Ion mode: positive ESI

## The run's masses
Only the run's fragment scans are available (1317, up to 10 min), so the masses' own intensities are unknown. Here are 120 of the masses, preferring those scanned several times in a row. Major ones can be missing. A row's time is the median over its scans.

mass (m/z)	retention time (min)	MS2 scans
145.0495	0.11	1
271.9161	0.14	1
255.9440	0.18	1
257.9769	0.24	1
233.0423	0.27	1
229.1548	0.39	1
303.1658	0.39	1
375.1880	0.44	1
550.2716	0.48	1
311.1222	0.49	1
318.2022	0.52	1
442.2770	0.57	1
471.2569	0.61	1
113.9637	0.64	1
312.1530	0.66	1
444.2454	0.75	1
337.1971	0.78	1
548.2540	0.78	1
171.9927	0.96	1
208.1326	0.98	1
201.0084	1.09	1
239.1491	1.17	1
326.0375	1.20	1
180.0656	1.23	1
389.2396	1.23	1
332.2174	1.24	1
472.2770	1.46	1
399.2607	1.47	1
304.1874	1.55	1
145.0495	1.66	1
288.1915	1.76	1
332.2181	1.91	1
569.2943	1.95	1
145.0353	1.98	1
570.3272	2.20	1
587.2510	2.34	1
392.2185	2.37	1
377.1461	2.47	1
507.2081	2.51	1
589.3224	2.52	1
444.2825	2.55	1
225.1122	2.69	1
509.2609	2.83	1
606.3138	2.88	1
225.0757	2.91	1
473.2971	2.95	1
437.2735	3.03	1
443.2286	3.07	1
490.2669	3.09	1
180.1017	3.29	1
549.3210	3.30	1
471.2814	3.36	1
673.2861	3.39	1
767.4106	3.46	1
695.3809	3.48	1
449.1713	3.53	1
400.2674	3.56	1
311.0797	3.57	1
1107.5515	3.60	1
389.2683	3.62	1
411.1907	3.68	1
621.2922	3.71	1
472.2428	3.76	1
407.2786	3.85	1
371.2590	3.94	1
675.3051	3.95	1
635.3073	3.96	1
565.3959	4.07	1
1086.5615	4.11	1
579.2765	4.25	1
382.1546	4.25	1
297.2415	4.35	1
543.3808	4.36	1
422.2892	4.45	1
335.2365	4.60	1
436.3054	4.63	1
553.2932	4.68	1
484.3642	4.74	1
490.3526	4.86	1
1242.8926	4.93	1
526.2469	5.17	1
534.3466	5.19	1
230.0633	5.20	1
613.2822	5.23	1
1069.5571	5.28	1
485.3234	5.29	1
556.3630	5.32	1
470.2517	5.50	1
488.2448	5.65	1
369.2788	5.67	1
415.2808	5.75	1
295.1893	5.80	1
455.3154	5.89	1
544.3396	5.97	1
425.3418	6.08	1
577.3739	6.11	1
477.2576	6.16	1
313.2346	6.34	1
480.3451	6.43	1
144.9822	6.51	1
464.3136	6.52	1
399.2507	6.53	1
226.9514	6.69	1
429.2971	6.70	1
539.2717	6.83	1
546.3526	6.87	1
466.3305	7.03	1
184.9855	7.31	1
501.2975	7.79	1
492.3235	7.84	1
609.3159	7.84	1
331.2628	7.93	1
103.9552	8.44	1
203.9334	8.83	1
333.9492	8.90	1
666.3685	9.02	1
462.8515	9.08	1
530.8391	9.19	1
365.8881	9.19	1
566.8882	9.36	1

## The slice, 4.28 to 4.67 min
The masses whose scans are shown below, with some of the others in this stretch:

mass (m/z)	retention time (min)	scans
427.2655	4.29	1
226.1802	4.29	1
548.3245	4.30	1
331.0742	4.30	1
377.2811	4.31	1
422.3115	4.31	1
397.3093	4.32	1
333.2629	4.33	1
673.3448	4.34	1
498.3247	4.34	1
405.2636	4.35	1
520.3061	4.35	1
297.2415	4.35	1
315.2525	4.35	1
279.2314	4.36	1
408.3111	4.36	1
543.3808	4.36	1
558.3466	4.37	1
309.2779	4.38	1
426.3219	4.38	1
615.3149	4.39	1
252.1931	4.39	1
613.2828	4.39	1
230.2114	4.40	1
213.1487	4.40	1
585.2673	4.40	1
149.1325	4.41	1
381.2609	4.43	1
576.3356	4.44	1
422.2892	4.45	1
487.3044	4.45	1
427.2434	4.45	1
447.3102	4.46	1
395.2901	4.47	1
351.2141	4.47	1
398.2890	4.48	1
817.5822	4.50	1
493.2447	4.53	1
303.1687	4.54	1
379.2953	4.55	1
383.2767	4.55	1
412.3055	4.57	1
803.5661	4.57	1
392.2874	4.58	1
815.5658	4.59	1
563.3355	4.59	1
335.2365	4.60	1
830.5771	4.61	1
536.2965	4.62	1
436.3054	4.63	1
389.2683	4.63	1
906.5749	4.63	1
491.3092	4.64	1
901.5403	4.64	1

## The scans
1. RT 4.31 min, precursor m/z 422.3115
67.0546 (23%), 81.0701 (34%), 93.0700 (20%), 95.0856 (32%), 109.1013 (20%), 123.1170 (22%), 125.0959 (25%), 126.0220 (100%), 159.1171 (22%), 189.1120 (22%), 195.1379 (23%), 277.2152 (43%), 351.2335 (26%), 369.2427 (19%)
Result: The ion is C21H44NO7+. A better scan would help confirm this.
Fragment ions: 67.0546 C5H7+ | 81.0701 C6H9+ | 93.0700 C7H9+ | 95.0856 C7H11+ | 109.1013 C8H13+ | 123.1170 C9H15+ | 125.0959 C8H13O+ | 159.1171 C12H15+ | 189.1120 C9H17O4+ | 195.1379 C12H19O2+ | 277.2152 C18H29O2+

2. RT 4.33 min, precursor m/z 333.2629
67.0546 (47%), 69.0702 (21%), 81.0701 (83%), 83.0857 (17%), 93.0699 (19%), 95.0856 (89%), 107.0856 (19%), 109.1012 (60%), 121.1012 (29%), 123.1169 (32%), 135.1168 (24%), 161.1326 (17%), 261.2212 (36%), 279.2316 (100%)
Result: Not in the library, but it fragments like 13,14-dihydro Prostaglandin F1-alpha (CCCCCC(O)CCC1C(O)CC(O)C1CCCCCCC(=O)O) offset by -26.0157 = -C2H2. Ion C18H37O5+, neutral C18H36O5. Probably C2H2 fewer; the site is not known. Treat the relationship as a lead only.
Fragment ions: 67.0546 C5H7+ | 69.0702 C5H9+ | 81.0701 C6H9+ | 83.0857 C6H11+ | 93.0699 C7H9+ | 95.0856 C7H11+ | 107.0856 C8H11+ | 109.1012 C8H13+ | 121.1012 C9H13+ | 123.1169 C9H15+ | 135.1168 C10H15+ | 161.1326 C12H17+ | 261.2212 C18H29O+ | 279.2316 C18H31O2+

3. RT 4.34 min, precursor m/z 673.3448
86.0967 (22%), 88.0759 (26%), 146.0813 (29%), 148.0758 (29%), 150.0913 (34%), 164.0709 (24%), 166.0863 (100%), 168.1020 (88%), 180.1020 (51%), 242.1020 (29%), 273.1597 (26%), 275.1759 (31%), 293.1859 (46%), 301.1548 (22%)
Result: Low-mass fragments fit 146.0813 C6H12NO3+, 88.0759 C4H10NO+, 86.0967 C5H12N+. No confident formula. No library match.

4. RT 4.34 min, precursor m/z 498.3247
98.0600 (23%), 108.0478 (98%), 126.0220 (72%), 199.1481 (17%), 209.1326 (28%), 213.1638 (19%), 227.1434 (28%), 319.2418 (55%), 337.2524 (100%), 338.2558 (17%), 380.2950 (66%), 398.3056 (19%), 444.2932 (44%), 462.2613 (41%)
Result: Tentative composition C27H48NO5S+.
Fragment ions: 98.0600 C5H8NO+ | 108.0478 C3H10NOS+ | 126.0220 C2H8NO3S+ | 199.1481 C15H19+ | 209.1326 C16H17+ | 213.1638 C16H21+ | 227.1434 C16H19O+ | 319.2418 C24H31+ | 337.2524 C24H33O+ | 380.2950 C26H38NO+ | 398.3056 C26H40NO2+ | 444.2932 C27H42NO2S+

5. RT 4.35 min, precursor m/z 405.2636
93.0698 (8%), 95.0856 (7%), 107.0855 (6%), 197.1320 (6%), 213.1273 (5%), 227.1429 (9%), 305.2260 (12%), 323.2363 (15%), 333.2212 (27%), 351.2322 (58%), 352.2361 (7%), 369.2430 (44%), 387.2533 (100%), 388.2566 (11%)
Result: C24H37O5+; most likely C24H36O5 as [M+H]+. No structure assigned.
Candidates for C24H36O5 [M+H]+, with the chance of each: 12alpha-hydroxy-3,7-diketocholanic acid, CC(CCC(=O)O)C1CCC2C3C(=O)CC4CC(=O)CCC4(C)C3CC(O)C12C (0.15) | 3alpha,12alpha-Dihydroxy-6-oxo-5beta-chol-7-en-24-oic Acid, CC(CCC(=O)O)C1CCC2C3=CC(=O)C4CC(O)CCC4(C)C3CC(O)C21C (0.09) | 6,7-diketolithocholic acid, CC(CCC(=O)O)C1CCC2C3C(=O)C(=O)C4CC(O)CCC4(C)C3CCC12C (0.04) | 3alpha-Hydroxy-1,7-dioxo-5beta-cholan-24-oic Acid, CC(CCC(=O)O)C1CCC2C3C(=O)CC4CC(O)CC(=O)C4(C)C3CCC12C (0.04) | 2beta,3beta-Dihydroxy-6-oxo-5alpha-chol-7-en-24-oic acid, CC(CCC(=O)O)C1CCC2C3=CC(=O)C4CC(O)C(O)CC4(C)C3CCC21C (0.03) | something else (0.65)
Fragment ions: 93.0698 C7H9+ | 95.0856 C7H11+ | 107.0855 C8H11+ | 197.1320 C15H17+ | 213.1273 C15H17O+ | 227.1429 C16H19O+ | 305.2260 C23H29+ | 323.2363 C23H31O+ | 333.2212 C24H29O+ | 351.2322 C24H31O2+ | 369.2430 C24H33O3+ | 387.2533 C24H35O4+

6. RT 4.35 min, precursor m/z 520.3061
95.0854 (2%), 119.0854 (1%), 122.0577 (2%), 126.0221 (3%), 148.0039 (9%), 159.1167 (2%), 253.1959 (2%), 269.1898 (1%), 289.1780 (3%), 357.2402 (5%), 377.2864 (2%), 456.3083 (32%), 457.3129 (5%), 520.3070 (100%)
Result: Tentative composition C27H47NNaO5S+. A better scan would help confirm this.
Fragment ions: 95.0854 C7H11+ | 119.0854 C9H11+ | 122.0577 C5H9NNaO+ | 126.0221 C2H8NO3S+ | 159.1167 C12H15+ | 289.1780 C16H26NaO3+ | 357.2402 C21H34NaO3+ | 456.3083 C26H43NNaO4+ | 520.3070 C27H47NNaO5S+ (precursor)

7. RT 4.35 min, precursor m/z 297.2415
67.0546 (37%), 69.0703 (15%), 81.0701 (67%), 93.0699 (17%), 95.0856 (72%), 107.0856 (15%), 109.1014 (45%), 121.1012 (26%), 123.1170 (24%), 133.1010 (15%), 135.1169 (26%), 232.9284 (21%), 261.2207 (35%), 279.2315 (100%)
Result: The ion is C18H33O3+.
Fragment ions: 67.0546 C5H7+ | 69.0703 C5H9+ | 81.0701 C6H9+ | 93.0699 C7H9+ | 95.0856 C7H11+ | 107.0856 C8H11+ | 109.1014 C8H13+ | 121.1012 C9H13+ | 123.1170 C9H15+ | 133.1010 C10H13+ | 135.1169 C10H15+ | 261.2207 C18H29O+ | 279.2315 C18H31O2+

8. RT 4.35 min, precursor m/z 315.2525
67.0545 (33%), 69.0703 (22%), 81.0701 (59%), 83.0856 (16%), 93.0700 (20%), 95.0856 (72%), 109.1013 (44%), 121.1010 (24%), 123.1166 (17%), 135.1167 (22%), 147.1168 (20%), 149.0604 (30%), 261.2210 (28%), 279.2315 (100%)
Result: C18H35O4+; most likely C18H34O4 as [M+H]+. No structure assigned.
Candidates for C18H34O4 [M+H]+, with the chance of each: 18-hydroxy-(9,10)-epoxy-octadecanoate, O=C(O)CCCCCCCC1OC1CCCCCCCCO (0.10) | something else (0.90)
Fragment ions: 67.0545 C5H7+ | 69.0703 C5H9+ | 81.0701 C6H9+ | 83.0856 C6H11+ | 93.0700 C7H9+ | 95.0856 C7H11+ | 109.1013 C8H13+ | 121.1010 C9H13+ | 123.1166 C9H15+ | 135.1167 C10H15+ | 147.1168 C11H15+ | 261.2210 C18H29O+ | 279.2315 C18H31O2+

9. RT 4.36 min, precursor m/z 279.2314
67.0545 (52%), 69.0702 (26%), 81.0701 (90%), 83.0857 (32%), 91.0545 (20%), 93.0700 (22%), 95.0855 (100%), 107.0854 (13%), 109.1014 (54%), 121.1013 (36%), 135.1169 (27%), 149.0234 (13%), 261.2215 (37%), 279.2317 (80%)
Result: Comes out with scan 8, and the two masses fit one molecule, C18H34O4, as [M+H]+ there and [M+H-2H2O]+ here. That would make the ion C18H31O2+.
Fragment ions: 67.0545 C5H7+ | 69.0702 C5H9+ | 81.0701 C6H9+ | 83.0857 C6H11+ | 91.0545 C7H7+ | 93.0700 C7H9+ | 95.0855 C7H11+ | 107.0854 C8H11+ | 109.1014 C8H13+ | 121.1013 C9H13+ | 135.1169 C10H15+ | 261.2215 C18H29O+ | 279.2317 C18H31O2+ (precursor)

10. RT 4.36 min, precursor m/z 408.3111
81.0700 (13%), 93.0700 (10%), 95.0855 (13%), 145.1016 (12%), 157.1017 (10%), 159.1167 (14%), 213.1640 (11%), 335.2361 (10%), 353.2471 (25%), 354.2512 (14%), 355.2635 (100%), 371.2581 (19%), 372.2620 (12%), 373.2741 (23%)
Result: The ion is C24H42NO4+. A better scan would help confirm this.
Fragment ions: 81.0700 C6H9+ | 93.0700 C7H9+ | 95.0855 C7H11+ | 145.1016 C11H13+ | 157.1017 C12H13+ | 159.1167 C12H15+ | 213.1640 C16H21+ | 355.2635 C24H35O2+ | 373.2741 C24H37O3+

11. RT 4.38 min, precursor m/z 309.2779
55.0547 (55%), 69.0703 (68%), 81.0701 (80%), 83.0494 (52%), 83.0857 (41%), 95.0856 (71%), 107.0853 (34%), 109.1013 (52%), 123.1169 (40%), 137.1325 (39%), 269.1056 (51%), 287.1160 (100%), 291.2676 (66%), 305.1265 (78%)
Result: The ion is C20H37O2+.
Fragment ions: 55.0547 C4H7+ | 69.0703 C5H9+ | 81.0701 C6H9+ | 83.0494 C5H7O+ | 83.0857 C6H11+ | 95.0856 C7H11+ | 107.0853 C8H11+ | 109.1013 C8H13+ | 123.1169 C9H15+ | 137.1325 C10H17+ | 291.2676 C20H35O+

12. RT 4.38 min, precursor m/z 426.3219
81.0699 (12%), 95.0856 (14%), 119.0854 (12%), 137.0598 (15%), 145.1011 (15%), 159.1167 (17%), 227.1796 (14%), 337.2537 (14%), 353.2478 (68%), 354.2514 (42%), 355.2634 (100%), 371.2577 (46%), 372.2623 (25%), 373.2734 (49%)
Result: The ion is C24H44NO5+.
Fragment ions: 81.0699 C6H9+ | 95.0856 C7H11+ | 119.0854 C9H11+ | 137.0598 C8H9O2+ | 145.1011 C11H13+ | 159.1167 C12H15+ | 227.1796 C17H23+ | 337.2537 C24H33O+ | 355.2634 C24H35O2+ | 373.2734 C24H37O3+

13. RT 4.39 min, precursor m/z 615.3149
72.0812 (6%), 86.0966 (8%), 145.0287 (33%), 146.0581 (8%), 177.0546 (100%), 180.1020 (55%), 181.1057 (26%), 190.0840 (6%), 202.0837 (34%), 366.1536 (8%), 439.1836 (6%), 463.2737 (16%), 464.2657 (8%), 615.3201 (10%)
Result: C33H44N4NaO6+; most likely C33H44N4O6 as [M+Na]+. No structure assigned. Another ion of the same compound would help confirm this.
Fragment ions: 72.0812 C4H10N+ | 86.0966 C5H12N+ | 145.0287 C9H5O2+ | 146.0581 C7H9NNaO+ | 177.0546 C10H9O3+ | 180.1020 C10H14NO2+ | 190.0840 C9H13NNaO2+ | 202.0837 C10H13NNaO2+ | 439.1836 C22H28N2NaO6+ | 464.2657 C29H35N3NaO+ | 615.3201 C33H44N4NaO6+ (precursor)

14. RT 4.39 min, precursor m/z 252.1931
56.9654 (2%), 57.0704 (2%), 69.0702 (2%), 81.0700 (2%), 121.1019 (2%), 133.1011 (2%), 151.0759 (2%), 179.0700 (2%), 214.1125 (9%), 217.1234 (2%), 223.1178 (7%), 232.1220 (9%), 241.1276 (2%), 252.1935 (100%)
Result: The ion is C13H27NNaO2+. Another ion of the same compound would help confirm this.

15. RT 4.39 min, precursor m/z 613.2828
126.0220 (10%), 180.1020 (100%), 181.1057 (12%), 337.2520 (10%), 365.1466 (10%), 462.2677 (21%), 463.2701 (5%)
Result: [M+NH4]+ of C26H45NO10S2; a weak lead is 3-Sulfocholyltaurine, CC(CCC(=O)NCCS(=O)(=O)O)C1CCC2C3C(O)CC4CC(OS(=O)(=O)O)CCC4(C)C3CC(O)C12C or something close to it. Likely class: Steroids and steroid derivatives.
Candidates for C26H45NO10S2 [M+NH4]+, with the chance of each: 3-Sulfocholyltaurine, CC(CCC(=O)NCCS(=O)(=O)O)C1CCC2C3C(O)CC4CC(OS(=O)(=O)O)CCC4(C)C3CC(O)C12C (0.12) | CC(CCC(=O)NCCS(=O)(=O)O)C1CCC2C3C(OS(=O)(=O)O)CC4CC(O)CCC4(C)C3CC(O)C12C (0.06) | CC(CCC(=O)NCCS(=O)(=O)O)C1CCC2C3C(OS(=O)(=O)O)C(O)C4CC(O)CCC4(C)C3CCC12C (0.04) | something else (0.78)
Fragment ions: 126.0220 C2H8NO3S+ | 180.1020 C10H14NO2+ | 365.1466 C16H29O5S2+ | 462.2677 C22H40NO9+

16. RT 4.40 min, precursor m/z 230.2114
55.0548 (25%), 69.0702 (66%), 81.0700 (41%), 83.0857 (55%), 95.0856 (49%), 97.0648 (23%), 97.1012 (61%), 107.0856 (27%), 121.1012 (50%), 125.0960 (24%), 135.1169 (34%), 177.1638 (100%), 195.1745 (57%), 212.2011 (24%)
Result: The ion is C13H28NO2+. Likely class: Fatty Acyls.
Fragment ions: 55.0548 C4H7+ | 69.0702 C5H9+ | 81.0700 C6H9+ | 83.0857 C6H11+ | 95.0856 C7H11+ | 97.0648 C6H9O+ | 97.1012 C7H13+ | 107.0856 C8H11+ | 121.1012 C9H13+ | 125.0960 C8H13O+ | 135.1169 C10H15+ | 177.1638 C13H21+ | 195.1745 C13H23O+ | 212.2011 C13H26NO+

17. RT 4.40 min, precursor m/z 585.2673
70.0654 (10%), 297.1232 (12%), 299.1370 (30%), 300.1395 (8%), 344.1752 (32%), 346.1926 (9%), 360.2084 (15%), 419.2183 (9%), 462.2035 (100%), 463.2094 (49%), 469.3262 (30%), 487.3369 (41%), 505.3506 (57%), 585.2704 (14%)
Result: Low-mass fragments fit 70.0654 C4H8N+. No confident formula. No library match.

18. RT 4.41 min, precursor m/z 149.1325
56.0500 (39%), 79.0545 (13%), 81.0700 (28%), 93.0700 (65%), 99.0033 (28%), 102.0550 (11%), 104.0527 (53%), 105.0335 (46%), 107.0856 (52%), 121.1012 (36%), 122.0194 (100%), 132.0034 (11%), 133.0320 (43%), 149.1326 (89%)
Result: The ion is C11H17+.

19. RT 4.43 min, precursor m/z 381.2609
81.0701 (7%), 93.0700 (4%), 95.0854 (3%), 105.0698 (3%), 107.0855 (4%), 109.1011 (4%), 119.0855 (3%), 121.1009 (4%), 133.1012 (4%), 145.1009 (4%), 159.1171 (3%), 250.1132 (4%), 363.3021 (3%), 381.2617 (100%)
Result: Low-mass fragments fit 159.1171 C12H15+, 145.1009 C11H13+, 133.1012 C10H13+, 121.1009 C9H13+, 119.0855 C9H11+, 109.1011 C8H13+, 107.0855 C8H11+, 105.0698 C8H9+, 95.0854 C7H11+, 93.0700 C7H9+, 81.0701 C6H9+. No confident formula. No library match.

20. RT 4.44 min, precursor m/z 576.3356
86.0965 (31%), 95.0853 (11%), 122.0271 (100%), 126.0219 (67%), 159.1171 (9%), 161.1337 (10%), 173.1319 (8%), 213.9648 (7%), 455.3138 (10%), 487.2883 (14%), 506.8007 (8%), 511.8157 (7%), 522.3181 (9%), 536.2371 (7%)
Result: Low-mass fragments fit 173.1319 C13H17+, 159.1171 C12H15+, 95.0853 C7H11+, 86.0965 C5H12N+. No confident formula. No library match.

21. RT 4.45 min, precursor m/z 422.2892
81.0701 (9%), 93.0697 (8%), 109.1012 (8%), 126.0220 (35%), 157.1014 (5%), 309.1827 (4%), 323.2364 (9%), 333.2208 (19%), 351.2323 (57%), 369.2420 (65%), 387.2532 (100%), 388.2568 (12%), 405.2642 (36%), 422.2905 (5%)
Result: [M+NH4]+ of C24H36O5; a weak lead is 3a-7,12-diketo-cholanic-acid, CC(CCC(=O)O)C1CCC2C3C(=O)CC4CC(O)CCC4(C)C3CC(=O)C12C or something close to it.
Candidates for C24H36O5 [M+NH4]+, with the chance of each: 3a-7,12-diketo-cholanic-acid, CC(CCC(=O)O)C1CCC2C3C(=O)CC4CC(O)CCC4(C)C3CC(=O)C12C (0.33) | 3alpha-Hydroxy-1,7-dioxo-5beta-cholan-24-oic Acid, CC(CCC(=O)O)C1CCC2C3C(=O)CC4CC(O)CC(=O)C4(C)C3CCC12C (0.05) | CC(CCC(=O)O)C1CCC2C3CC(=O)C4CC(=O)CCC4(C)C3CC(O)C12C (0.03) | something else (0.59)
Fragment ions: 81.0701 C6H9+ | 93.0697 C7H9+ | 109.1012 C8H13+ | 157.1014 C12H13+ | 323.2364 C23H31O+ | 333.2208 C24H29O+ | 351.2323 C24H31O2+ | 369.2420 C24H33O3+ | 387.2532 C24H35O4+ | 405.2642 C24H37O5+ | 422.2905 C24H40NO5+ (precursor)

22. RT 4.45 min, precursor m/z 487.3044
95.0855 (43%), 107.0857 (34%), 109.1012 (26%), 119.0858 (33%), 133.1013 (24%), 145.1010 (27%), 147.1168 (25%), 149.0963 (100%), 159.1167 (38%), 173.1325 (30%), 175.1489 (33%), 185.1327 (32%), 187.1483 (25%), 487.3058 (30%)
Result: The ion is C29H43O6+.
Fragment ions: 95.0855 C7H11+ | 107.0857 C8H11+ | 109.1012 C8H13+ | 119.0858 C9H11+ | 133.1013 C10H13+ | 145.1010 C11H13+ | 147.1168 C11H15+ | 149.0963 C10H13O+ | 159.1167 C12H15+ | 173.1325 C13H17+ | 175.1489 C13H19+ | 185.1327 C14H17+ | 187.1483 C14H19+ | 487.3058 C29H43O6+ (precursor)

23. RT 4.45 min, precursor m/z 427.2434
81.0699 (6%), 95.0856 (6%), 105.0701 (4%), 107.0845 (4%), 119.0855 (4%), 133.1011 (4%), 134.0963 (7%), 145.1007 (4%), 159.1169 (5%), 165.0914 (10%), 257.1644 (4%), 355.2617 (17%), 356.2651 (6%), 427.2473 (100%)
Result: Appears at about the same time as scan 21, and the two masses fit one molecule, C24H36O5, as [M+NH4]+ there and [M+Na]+ here. The ion is then C24H36NaO5+.
Fragment ions: 81.0699 C6H9+ | 95.0856 C7H11+ | 105.0701 C8H9+ | 119.0855 C9H11+ | 133.1011 C10H13+ | 145.1007 C11H13+ | 159.1169 C12H15+ | 165.0914 C10H13O2+ | 427.2473 C24H36NaO5+ (precursor)

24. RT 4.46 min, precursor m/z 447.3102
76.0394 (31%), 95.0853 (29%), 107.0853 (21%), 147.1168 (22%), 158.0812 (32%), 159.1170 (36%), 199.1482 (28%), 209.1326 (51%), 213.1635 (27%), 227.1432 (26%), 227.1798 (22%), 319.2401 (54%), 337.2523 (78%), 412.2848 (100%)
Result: C27H43O5+; most likely C27H46O7 as [M+H-2H2O]+. No structure assigned. Likely class: Steroids and steroid derivatives.
Candidates for C27H46O7 [M+H-2H2O]+, with the chance of each: CC(CCC(=O)OCC(O)CO)C1CCC2C3C(O)CC4CC(O)CCC4(C)C3CC(O)C12C (in silico) (0.11) | CC(CCC(=O)OC(CO)CO)C1CCC2C3C(O)CC4CC(O)CCC4(C)C3CC(O)C12C (in silico) (0.03) | something else (0.86)
Fragment ions: 95.0853 C7H11+ | 107.0853 C8H11+ | 147.1168 C11H15+ | 159.1170 C12H15+ | 199.1482 C15H19+ | 209.1326 C16H17+ | 213.1635 C16H21+ | 227.1432 C16H19O+ | 227.1798 C17H23+ | 337.2523 C24H33O+

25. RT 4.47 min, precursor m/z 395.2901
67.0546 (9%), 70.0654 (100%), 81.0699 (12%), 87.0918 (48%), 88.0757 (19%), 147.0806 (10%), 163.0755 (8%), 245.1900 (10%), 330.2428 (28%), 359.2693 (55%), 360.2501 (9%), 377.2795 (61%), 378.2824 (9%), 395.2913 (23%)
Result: C22H39N2O4+; most likely C22H38N2O4 as [M+H]+. No structure assigned.
Fragment ions: 67.0546 C5H7+ | 70.0654 C4H8N+ | 81.0699 C6H9+ | 87.0918 C4H11N2+ | 88.0757 C4H10NO+ | 147.0806 C10H11O+ | 163.0755 C10H11O2+ | 245.1900 C17H25O+ | 330.2428 C21H32NO2+ | 359.2693 C22H35N2O2+ | 377.2795 C22H37N2O3+ | 395.2913 C22H39N2O4+ (precursor)

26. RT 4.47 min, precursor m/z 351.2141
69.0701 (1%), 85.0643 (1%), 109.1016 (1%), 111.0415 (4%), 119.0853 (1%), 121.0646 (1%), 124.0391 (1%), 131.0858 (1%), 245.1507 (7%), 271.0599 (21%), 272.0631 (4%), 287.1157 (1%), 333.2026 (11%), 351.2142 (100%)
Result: The ion is C18H32NaO5+. A better scan would help confirm this.

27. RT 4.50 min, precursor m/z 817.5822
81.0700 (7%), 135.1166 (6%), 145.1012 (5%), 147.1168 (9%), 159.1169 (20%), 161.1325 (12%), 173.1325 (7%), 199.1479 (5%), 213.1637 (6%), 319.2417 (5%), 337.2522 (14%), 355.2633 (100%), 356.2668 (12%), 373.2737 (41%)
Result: The ion is C48H81O10+. Likely class: Steroids and steroid derivatives.
Fragment ions: 81.0700 C6H9+ | 135.1166 C10H15+ | 145.1012 C11H13+ | 147.1168 C11H15+ | 159.1169 C12H15+ | 161.1325 C12H17+ | 173.1325 C13H17+ | 199.1479 C15H19+ | 213.1637 C16H21+ | 319.2417 C24H31+ | 337.2522 C24H33O+ | 355.2633 C24H35O2+ | 373.2737 C24H37O3+

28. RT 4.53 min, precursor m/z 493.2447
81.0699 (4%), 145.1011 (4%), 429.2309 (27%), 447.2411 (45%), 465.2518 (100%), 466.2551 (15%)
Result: Precursor loses CO to 465.2518, CH2O2 to 447.2411, CH2O2 + H2O to 429.2309. Tentative formulas, best first: C27H33N4O5+ 0.47. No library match.

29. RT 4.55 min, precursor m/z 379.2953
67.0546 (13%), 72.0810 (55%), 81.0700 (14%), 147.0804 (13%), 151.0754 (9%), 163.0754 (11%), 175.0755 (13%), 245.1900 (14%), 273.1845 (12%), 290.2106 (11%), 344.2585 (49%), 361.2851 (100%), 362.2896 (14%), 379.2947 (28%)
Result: C22H39N2O3+; most likely C22H38N2O3 as [M+H]+. No structure assigned.
Fragment ions: 67.0546 C5H7+ | 72.0810 C4H10N+ | 81.0700 C6H9+ | 147.0804 C10H11O+ | 151.0754 C9H11O2+ | 163.0754 C10H11O2+ | 175.0755 C11H11O2+ | 245.1900 C17H25O+ | 290.2106 C18H28NO2+ | 344.2585 C22H34NO2+ | 361.2851 C22H37N2O2+ | 379.2947 C22H39N2O3+ (precursor)

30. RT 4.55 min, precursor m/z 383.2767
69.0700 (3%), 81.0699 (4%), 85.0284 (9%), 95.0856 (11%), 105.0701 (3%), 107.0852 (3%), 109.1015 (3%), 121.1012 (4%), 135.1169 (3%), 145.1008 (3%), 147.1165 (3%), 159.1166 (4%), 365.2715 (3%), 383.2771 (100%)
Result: Low-mass fragments fit 159.1166 C12H15+, 147.1165 C11H15+, 145.1008 C11H13+, 135.1169 C10H15+, 121.1012 C9H13+, 109.1015 C8H13+, 107.0852 C8H11+, 105.0701 C8H9+, 95.0856 C7H11+, 85.0284 C4H5O2+, 81.0699 C6H9+, 69.0700 C5H9+. Tentative formulas, best first: C20H40NaO5+ 0.10. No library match.

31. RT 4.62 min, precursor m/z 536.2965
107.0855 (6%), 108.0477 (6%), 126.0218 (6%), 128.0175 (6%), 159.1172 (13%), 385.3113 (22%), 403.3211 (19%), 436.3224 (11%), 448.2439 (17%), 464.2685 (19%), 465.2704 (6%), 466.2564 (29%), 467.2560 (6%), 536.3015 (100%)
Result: Low-mass fragments fit 159.1172 C12H15+, 107.0855 C8H11+. No confident formula. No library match.

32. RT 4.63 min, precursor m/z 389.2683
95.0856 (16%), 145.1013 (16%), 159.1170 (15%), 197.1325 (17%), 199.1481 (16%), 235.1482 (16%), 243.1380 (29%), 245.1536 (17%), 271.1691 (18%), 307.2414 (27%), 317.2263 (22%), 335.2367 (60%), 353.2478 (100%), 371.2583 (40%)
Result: The ion is C24H37O4+.
Fragment ions: 95.0856 C7H11+ | 145.1013 C11H13+ | 159.1170 C12H15+ | 197.1325 C15H17+ | 199.1481 C15H19+ | 243.1380 C16H19O2+ | 245.1536 C16H21O2+ | 271.1691 C18H23O2+ | 307.2414 C23H31+ | 317.2263 C24H29+ | 335.2367 C24H31O+ | 353.2478 C24H33O2+ | 371.2583 C24H35O3+

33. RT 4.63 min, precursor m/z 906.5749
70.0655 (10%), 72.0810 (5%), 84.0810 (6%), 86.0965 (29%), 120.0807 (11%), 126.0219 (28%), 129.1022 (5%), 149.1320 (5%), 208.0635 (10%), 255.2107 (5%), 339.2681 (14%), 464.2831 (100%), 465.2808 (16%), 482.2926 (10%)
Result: Low-mass fragments fit 120.0807 C8H10N+, 86.0965 C5H12N+, 84.0810 C5H10N+, 70.0655 C4H8N+. No confident formula. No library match.

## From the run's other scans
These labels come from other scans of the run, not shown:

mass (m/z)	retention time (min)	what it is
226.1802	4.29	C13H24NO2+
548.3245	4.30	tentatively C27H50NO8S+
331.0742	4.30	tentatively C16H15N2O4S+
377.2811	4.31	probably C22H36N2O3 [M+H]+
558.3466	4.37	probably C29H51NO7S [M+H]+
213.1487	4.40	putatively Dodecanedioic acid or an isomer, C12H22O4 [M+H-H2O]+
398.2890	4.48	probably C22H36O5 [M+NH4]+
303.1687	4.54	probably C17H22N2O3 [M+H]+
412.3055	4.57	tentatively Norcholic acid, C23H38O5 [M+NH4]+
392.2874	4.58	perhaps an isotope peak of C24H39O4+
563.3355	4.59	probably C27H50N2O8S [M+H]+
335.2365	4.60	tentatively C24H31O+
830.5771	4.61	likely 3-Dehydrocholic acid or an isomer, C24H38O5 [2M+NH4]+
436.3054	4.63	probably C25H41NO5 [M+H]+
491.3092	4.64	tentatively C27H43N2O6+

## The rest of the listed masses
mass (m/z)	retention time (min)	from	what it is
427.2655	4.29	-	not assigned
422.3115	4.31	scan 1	probably C21H44NO7+
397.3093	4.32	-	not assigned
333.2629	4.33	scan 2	C18H37O5+
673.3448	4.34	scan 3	not assigned
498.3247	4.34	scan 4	tentatively C27H48NO5S+
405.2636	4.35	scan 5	probably C24H36O5 [M+H]+
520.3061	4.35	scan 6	tentatively C27H47NNaO5S+
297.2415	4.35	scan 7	C18H33O3+
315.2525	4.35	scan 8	probably C18H34O4 [M+H]+
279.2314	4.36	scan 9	C18H31O2+
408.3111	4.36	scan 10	probably C24H42NO4+
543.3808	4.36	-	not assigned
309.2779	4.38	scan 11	C20H37O2+
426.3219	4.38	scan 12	C24H44NO5+
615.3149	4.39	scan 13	probably C33H44N4O6 [M+Na]+
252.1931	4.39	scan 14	probably C13H27NNaO2+
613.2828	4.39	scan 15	tentatively 3-Sulfocholyltaurine or an isomer, C26H45NO10S2 [M+NH4]+
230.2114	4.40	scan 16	C13H28NO2+
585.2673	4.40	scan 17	not assigned
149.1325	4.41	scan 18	probably C11H17+
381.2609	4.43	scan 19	not assigned
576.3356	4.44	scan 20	not assigned
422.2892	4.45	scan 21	tentatively 3a-7,12-diketo-cholanic-acid or an isomer, C24H36O5 [M+NH4]+
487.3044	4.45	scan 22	C29H43O6+
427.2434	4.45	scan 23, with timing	probably [M+Na]+ of the molecule that gives 422.2892 (tentatively 3a-7,12-diketo-cholanic-acid or an isomer)
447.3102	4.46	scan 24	probably C27H46O7 [M+H-2H2O]+
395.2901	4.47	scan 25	probably C22H38N2O4 [M+H]+
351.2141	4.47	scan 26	probably C18H32NaO5+
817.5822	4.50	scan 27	C48H81O10+
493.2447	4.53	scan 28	not assigned
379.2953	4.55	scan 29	probably C22H38N2O3 [M+H]+
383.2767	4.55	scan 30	not assigned
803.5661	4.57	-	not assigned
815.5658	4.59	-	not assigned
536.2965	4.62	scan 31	not assigned
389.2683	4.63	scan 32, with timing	probably [M+H-H2O]+ of the molecule that gives 830.5771 (likely 3-Dehydrocholic acid or an isomer)
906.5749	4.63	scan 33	not assigned
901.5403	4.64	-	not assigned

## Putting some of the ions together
- At 4.45 min, 2 masses probably come from one molecule, tentatively 3a-7,12-diketo-cholanic-acid or an isomer (C24H36O5): 422.2892 [M+NH4]+ and 427.2434 [M+Na]+.
- At 4.61 min, 2 masses probably come from one molecule, likely 3-Dehydrocholic acid or an isomer (C24H38O5): 830.5771 [2M+NH4]+ and 389.2683 [M+H-H2O]+.